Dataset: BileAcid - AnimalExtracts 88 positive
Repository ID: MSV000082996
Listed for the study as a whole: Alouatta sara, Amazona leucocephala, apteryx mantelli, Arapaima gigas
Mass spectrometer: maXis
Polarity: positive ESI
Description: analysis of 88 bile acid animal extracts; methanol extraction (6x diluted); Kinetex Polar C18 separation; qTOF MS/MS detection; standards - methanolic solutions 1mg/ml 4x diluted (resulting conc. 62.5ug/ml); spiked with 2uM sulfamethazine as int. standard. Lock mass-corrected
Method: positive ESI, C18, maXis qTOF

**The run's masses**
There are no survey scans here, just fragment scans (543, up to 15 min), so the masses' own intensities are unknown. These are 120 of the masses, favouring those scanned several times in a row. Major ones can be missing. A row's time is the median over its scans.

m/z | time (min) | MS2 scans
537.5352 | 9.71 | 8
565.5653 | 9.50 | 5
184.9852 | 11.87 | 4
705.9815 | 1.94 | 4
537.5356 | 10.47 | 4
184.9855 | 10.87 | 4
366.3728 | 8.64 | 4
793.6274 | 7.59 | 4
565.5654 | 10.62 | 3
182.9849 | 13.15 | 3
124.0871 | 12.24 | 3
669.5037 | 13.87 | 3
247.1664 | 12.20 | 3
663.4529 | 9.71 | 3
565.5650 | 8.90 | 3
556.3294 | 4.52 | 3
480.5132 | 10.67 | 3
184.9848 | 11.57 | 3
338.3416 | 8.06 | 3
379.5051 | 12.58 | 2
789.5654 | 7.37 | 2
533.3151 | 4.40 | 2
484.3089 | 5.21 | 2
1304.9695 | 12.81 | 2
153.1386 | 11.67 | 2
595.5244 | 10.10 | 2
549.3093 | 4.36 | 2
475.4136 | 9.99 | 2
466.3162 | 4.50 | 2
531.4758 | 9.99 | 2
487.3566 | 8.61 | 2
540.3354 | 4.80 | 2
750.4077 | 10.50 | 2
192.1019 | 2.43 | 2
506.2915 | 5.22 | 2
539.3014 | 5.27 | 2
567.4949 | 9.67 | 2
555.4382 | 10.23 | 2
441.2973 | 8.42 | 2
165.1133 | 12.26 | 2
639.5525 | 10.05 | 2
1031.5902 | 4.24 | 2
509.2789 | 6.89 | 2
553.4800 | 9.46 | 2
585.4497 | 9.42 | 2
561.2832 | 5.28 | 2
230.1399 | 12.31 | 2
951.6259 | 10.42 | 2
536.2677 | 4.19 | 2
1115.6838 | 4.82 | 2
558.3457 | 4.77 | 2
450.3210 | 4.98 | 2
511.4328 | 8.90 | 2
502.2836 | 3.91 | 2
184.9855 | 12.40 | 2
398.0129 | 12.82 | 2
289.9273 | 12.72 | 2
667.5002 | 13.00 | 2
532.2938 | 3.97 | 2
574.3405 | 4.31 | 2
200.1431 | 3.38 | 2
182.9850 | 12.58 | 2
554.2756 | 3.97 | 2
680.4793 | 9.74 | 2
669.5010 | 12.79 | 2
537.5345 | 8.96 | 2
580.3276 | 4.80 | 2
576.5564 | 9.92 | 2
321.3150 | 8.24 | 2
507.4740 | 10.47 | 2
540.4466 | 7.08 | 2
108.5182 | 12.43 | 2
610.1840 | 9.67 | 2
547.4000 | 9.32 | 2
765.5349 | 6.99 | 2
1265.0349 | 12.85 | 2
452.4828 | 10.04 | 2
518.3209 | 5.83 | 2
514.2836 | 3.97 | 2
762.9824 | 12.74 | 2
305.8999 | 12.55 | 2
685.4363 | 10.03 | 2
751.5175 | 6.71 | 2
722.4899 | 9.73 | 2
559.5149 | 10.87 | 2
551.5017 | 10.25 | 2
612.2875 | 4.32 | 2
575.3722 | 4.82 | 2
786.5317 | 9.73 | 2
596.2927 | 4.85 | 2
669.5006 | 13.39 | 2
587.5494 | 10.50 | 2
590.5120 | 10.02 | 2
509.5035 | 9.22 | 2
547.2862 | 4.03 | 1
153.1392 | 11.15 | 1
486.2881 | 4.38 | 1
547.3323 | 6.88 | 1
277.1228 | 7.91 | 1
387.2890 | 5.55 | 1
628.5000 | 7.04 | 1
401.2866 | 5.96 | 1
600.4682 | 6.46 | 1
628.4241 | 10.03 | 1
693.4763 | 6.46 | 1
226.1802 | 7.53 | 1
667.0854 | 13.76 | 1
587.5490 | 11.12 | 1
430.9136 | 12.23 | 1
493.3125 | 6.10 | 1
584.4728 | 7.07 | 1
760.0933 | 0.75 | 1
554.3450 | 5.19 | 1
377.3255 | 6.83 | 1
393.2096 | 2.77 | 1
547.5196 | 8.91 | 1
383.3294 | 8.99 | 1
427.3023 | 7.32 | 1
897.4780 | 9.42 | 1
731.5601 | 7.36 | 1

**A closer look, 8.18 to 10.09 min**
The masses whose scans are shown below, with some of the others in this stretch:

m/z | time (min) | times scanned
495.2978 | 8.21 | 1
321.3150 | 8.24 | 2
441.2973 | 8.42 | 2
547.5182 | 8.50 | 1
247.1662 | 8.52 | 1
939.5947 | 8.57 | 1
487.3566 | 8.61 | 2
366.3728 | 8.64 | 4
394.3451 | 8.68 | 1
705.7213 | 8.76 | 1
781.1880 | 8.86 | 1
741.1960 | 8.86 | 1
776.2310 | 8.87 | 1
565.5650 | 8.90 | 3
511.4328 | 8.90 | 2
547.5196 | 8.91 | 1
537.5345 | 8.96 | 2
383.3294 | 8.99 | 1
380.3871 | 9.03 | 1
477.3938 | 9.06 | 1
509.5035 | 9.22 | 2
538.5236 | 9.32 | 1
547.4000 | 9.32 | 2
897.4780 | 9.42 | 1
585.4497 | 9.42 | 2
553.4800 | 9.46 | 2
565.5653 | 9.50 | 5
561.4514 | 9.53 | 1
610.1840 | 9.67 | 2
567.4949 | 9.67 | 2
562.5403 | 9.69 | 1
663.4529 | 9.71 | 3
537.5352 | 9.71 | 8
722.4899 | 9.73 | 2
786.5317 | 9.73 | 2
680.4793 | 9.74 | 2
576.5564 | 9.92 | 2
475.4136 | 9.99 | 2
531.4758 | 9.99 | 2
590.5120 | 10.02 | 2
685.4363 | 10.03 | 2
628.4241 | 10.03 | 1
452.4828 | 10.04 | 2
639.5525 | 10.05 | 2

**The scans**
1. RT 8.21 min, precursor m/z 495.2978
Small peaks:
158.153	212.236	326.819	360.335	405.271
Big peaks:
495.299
Ion formula probably C29H45NaO3P+. Another ion of the same compound would help confirm this.

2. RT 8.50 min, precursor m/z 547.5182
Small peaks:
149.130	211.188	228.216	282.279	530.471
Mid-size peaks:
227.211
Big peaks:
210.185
Ranked ion formulas (unconfirmed): C35H67N2O2+ 0.12.

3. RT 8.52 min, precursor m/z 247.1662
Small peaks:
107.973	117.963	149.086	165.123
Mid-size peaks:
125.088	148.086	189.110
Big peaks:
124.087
Possibly a dimer of the ion at 124.087. Low-mass fragments fit 165.123 C6H17N2O3+, 124.087 C6H10N3+.

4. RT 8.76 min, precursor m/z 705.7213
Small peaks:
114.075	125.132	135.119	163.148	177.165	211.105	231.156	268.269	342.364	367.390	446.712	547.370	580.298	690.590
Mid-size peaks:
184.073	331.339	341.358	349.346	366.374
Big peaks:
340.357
Low-mass fragments fit 163.148 C12H19+. Ranked ion formulas (unconfirmed): C46H93N2O2+ 0.10.

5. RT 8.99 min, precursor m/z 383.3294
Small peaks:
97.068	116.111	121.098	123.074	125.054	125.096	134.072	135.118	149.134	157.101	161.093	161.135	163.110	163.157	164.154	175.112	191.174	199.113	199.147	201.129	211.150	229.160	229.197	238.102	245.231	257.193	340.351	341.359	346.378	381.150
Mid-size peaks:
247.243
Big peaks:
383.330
The ion is C27H43O+. A better scan would help confirm this.

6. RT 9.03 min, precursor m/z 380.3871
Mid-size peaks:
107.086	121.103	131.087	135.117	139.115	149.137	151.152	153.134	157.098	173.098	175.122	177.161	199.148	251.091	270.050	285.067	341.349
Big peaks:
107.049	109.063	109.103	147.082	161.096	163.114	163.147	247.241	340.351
Low-mass fragments fit 163.147 C12H19+, 135.117 C10H15+, 107.086 C8H11+, 107.049 C7H7O+.

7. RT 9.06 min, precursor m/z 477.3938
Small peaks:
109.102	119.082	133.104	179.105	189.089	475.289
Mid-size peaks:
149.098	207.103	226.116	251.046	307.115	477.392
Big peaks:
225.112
Ranked ion formulas (unconfirmed): C30H53O4+ 0.12.

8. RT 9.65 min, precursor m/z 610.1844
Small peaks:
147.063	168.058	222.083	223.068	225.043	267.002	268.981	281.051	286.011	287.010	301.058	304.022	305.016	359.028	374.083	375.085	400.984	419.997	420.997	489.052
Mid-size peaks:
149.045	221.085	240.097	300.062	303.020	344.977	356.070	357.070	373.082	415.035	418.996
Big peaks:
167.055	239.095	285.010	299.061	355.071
Reads as siloxane background ion. Confidence 0.95.

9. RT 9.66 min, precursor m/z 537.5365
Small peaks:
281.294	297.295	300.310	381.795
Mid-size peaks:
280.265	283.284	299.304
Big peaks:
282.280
The ion is C34H69N2O2+. A better scan would help confirm this.

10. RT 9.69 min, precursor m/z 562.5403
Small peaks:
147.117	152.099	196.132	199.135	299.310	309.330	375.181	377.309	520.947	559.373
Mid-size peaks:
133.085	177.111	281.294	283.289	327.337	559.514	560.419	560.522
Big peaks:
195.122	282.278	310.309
Low-mass fragments fit 147.117 C11H15+, 133.085 C6H13O3+.

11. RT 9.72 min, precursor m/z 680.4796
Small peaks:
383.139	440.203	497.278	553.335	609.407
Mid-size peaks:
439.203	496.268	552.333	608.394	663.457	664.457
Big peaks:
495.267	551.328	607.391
Ion formula probably C42H67NO4P+.

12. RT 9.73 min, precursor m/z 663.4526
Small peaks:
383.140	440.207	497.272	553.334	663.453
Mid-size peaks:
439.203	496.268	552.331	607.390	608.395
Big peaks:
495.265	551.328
Neutral formula C42H63O4P ([M+H]+); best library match Tris(2,4-di-tert-butylphenyl)phosphate, SMILES CC(C)(C)c1ccc(OP(=O)(Oc2ccc(C(C)(C)C)cc2C(C)(C)C)Oc2ccc(C(C)(C)C)cc2C(C)(C)C)c(C(C)(C)C)c1. Compound class: Organic acids and derivatives > Organic phosphoric acids and derivatives.
Peak assignments: 383.140: C22H24O4P+; 439.203: C26H32O4P+; 495.265: C30H40O4P+; 551.328: C34H48O4P+; 607.390: C38H56O4P+ (C4H8 lost); 663.453: C42H64O4P+ precursor

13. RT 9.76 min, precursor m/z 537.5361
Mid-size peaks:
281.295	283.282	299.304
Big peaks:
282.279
[M+H]+ of C34H68N2O2; a weak lead is N-[2-(hexadecanoylamino)ethyl]hexadecanamide, CCCCCCCCCCCCCCCC(=O)NCCNC(=O)CCCCCCCCCCCCCCC or something close to it. Confidence 0.52.
Peak assignments: 281.295: C18H37N2+; 282.279: C18H36NO+; 299.304: C18H39N2O+

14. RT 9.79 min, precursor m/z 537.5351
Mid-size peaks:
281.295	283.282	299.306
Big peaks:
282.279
[M+H]+ of C34H68N2O2; a weak lead is N-[2-(hexadecanoylamino)ethyl]hexadecanamide, CCCCCCCCCCCCCCCC(=O)NCCNC(=O)CCCCCCCCCCCCCCC or something close to it. Confidence 0.52.
Peak assignments: 281.295: C18H37N2+; 282.279: C18H36NO+; 299.306: C18H39N2O+

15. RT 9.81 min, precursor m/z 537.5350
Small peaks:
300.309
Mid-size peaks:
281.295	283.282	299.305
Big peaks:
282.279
[M+H]+ of C34H68N2O2; a weak lead is N-[2-(hexadecanoylamino)ethyl]hexadecanamide, CCCCCCCCCCCCCCCC(=O)NCCNC(=O)CCCCCCCCCCCCCCC or something close to it. Confidence 0.52. Class: Fatty Acyls.
Peak assignments: 281.295: C18H37N2+; 282.279: C18H36NO+; 299.305: C18H39N2O+

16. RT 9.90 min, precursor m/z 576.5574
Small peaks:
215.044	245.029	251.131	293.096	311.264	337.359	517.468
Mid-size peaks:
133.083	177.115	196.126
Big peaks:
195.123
Ion C34H74NO5+, likely [M+NH4]+ of C34H70O5; structure open. Confidence 0.77.
Peak assignments: 195.123: C8H19O5+
Ranked candidates for C34H70O5 [M+NH4]+: CCCCCCCCCCCCCCCCCCCCCCCCCCOCCOCCOCCOCCO (in silico), p=0.15; CCCCCCCCCCCCCOCCOCCOCCOCCOCCCCCCCCCCCCC, p=0.05; something else, p=0.80

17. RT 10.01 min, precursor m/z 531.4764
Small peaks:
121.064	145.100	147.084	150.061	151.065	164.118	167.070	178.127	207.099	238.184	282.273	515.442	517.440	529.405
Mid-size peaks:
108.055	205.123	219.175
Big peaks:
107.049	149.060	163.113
Low-mass fragments fit 167.070 C9H11O3+, 107.049 C7H7O+.

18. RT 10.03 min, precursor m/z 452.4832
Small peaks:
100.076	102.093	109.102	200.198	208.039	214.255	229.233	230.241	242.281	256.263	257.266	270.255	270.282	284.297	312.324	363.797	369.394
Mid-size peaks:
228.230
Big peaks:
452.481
Ion formula probably C30H62NO+. A better scan would help confirm this.

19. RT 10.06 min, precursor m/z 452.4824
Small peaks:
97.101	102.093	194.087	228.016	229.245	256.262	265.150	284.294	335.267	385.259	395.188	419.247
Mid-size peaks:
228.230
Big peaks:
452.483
Ion C30H62NO+, likely [M+H]+ of C30H61NO; structure open.

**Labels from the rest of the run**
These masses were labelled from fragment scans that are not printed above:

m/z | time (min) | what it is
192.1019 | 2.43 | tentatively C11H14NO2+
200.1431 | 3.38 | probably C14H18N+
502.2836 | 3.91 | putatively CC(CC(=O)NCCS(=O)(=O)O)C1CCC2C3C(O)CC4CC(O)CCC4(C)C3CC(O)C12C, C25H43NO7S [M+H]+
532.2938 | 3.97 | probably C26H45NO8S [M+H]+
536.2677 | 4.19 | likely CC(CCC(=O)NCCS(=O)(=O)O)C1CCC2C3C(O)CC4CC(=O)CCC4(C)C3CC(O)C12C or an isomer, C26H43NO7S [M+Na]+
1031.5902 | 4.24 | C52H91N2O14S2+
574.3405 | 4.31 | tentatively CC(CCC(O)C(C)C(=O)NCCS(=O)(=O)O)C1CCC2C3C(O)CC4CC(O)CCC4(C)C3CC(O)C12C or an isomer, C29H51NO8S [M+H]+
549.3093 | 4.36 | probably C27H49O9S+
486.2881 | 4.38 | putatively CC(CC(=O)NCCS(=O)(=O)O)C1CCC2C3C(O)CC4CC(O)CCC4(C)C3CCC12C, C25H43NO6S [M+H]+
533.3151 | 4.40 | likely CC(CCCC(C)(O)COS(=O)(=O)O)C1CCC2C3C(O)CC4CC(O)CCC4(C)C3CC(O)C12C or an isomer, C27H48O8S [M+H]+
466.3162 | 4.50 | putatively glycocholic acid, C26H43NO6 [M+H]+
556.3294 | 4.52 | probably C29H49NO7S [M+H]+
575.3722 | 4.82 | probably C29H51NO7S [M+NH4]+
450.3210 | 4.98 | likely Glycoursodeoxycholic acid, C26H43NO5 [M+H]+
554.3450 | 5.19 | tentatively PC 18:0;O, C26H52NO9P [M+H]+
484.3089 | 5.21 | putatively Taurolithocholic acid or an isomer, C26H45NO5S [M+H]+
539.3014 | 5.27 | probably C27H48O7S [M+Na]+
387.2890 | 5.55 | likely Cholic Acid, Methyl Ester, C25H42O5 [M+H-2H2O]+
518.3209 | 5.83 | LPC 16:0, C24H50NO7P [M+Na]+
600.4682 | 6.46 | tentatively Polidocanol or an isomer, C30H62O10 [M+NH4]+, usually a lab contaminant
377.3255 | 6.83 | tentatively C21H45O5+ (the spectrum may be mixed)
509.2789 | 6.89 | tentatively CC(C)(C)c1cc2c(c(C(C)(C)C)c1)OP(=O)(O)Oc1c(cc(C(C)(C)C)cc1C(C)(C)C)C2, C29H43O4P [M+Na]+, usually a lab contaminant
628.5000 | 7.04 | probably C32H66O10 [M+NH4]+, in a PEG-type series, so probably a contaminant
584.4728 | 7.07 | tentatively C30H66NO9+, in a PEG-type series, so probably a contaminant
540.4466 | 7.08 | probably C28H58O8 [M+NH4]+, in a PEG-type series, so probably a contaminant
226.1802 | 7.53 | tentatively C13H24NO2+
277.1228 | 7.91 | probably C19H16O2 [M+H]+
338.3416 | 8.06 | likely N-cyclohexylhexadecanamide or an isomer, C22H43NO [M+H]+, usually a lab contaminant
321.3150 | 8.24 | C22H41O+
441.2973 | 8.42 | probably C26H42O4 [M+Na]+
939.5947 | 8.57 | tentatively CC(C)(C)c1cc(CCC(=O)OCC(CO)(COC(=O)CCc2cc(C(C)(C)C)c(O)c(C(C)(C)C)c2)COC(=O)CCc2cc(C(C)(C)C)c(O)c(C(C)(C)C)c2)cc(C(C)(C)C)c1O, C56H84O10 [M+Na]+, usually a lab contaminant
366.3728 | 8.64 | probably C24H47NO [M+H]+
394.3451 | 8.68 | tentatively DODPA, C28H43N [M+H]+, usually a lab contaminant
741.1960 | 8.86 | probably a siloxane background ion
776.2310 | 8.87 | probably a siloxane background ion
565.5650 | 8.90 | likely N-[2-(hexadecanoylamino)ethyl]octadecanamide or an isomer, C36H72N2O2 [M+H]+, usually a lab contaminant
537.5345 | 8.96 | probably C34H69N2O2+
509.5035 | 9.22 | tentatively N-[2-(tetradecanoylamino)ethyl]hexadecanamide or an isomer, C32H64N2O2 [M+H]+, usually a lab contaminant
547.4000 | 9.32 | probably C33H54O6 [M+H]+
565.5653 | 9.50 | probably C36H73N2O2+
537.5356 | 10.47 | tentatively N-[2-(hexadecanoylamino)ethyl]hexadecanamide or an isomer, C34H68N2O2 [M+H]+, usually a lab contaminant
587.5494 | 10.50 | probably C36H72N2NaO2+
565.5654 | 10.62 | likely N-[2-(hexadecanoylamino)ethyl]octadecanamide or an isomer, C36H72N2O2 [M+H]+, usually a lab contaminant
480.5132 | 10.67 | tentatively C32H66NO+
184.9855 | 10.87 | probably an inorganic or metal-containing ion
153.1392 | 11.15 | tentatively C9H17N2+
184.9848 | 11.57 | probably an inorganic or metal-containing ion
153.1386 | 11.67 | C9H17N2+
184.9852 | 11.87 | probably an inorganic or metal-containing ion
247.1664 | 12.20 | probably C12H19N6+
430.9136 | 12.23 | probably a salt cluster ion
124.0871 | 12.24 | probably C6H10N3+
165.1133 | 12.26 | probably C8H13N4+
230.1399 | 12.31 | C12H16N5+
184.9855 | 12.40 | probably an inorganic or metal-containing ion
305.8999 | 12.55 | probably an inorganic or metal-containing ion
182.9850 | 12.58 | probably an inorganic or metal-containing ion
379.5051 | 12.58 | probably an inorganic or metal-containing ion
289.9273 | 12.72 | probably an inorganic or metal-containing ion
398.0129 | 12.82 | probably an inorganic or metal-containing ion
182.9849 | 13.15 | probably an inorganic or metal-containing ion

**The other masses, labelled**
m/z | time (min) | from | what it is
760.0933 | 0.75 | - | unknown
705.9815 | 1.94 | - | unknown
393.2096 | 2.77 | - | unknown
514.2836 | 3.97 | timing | probably [M+H-H2O]+ of the molecule that gives 532.2938 (C26H45NO8S)
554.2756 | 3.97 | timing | probably [M+Na]+ of the molecule that gives 532.2938 (C26H45NO8S)
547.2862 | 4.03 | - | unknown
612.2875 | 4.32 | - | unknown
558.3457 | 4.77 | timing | probably [M+H]+ of the molecule that gives 575.3722 (C29H51NO7S)
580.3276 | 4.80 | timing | probably [M+Na]+ of the molecule that gives 575.3722 (C29H51NO7S)
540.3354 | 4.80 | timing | probably [M+H-H2O]+ of the molecule that gives 575.3722 (C29H51NO7S)
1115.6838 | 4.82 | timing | probably [2M+H]+ of the molecule that gives 575.3722 (C29H51NO7S)
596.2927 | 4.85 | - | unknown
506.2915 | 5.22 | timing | probably [M+Na]+ of the molecule that gives 484.3089 (putatively Taurolithocholic acid or an isomer)
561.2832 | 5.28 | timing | probably [M+2Na-H]+ of the molecule that gives 539.3014 (C27H48O7S)
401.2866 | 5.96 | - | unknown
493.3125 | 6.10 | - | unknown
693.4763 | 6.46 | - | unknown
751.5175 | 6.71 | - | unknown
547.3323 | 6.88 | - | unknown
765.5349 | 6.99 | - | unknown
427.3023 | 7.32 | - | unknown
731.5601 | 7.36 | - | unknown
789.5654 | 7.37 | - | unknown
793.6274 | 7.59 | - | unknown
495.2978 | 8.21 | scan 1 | tentatively C29H45NaO3P+
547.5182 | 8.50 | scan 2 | unknown
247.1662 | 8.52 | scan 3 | unknown
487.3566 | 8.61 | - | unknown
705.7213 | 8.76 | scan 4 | unknown
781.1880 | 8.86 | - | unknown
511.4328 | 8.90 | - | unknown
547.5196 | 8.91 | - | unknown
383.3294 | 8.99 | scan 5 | probably C27H43O+
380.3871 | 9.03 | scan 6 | unknown
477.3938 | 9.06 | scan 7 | unknown
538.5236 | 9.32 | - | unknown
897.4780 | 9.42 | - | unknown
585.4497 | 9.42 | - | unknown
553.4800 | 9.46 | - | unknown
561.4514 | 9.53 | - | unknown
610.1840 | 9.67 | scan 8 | probably a siloxane background ion
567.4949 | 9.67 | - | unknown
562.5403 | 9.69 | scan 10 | unknown
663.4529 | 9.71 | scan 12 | putatively Tris(2,4-di-tert-butylphenyl)phosphate, C42H63O4P [M+H]+, usually a lab contaminant
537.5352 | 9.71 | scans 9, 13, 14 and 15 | tentatively N-[2-(hexadecanoylamino)ethyl]hexadecanamide or an isomer, C34H68N2O2 [M+H]+, usually a lab contaminant
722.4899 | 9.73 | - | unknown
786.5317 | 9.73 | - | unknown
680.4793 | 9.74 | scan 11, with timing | probably [M+NH4]+ of the molecule that gives 663.4529 (putatively Tris(2,4-di-tert-butylphenyl)phosphate), usually a lab contaminant
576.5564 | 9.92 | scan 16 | probably C34H70O5 [M+NH4]+
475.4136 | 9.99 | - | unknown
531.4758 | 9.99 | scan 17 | unknown
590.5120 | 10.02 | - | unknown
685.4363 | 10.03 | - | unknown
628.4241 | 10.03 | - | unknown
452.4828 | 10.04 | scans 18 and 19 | probably C30H61NO [M+H]+
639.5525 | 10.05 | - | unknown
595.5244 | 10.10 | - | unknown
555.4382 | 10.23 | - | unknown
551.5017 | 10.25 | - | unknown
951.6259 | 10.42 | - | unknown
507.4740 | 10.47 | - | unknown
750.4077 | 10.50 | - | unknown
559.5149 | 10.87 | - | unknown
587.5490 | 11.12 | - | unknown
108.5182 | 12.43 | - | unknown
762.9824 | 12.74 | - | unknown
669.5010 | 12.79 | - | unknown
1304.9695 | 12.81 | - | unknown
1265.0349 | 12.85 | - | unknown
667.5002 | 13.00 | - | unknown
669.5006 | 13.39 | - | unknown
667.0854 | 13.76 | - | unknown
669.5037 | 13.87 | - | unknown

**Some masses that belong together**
- At 3.97 min, 3 masses probably come from one molecule, C26H45NO8S: 532.2938 [M+H]+, 554.2756 [M+Na]+ and 514.2836 [M+H-H2O]+.
- At 4.82 min, 5 masses probably come from one molecule, C29H51NO7S: 575.3722 [M+NH4]+, 558.3457 [M+H]+, 580.3276 [M+Na]+, 540.3354 [M+H-H2O]+ and 1115.6838 [2M+H]+.
- At 5.21 min, 2 masses probably come from one molecule, putatively Taurolithocholic acid or an isomer (C26H45NO5S): 484.3089 [M+H]+ and 506.2915 [M+Na]+.
- At 5.27 min, 2 masses probably come from one molecule, C27H48O7S: 539.3014 [M+Na]+ and 561.2832 [M+2Na-H]+.
- At 9.71 min, 2 masses probably come from one molecule, putatively Tris(2,4-di-tert-butylphenyl)phosphate (C42H63O4P), usually a lab contaminant: 663.4529 [M+H]+ and 680.4793 [M+NH4]+.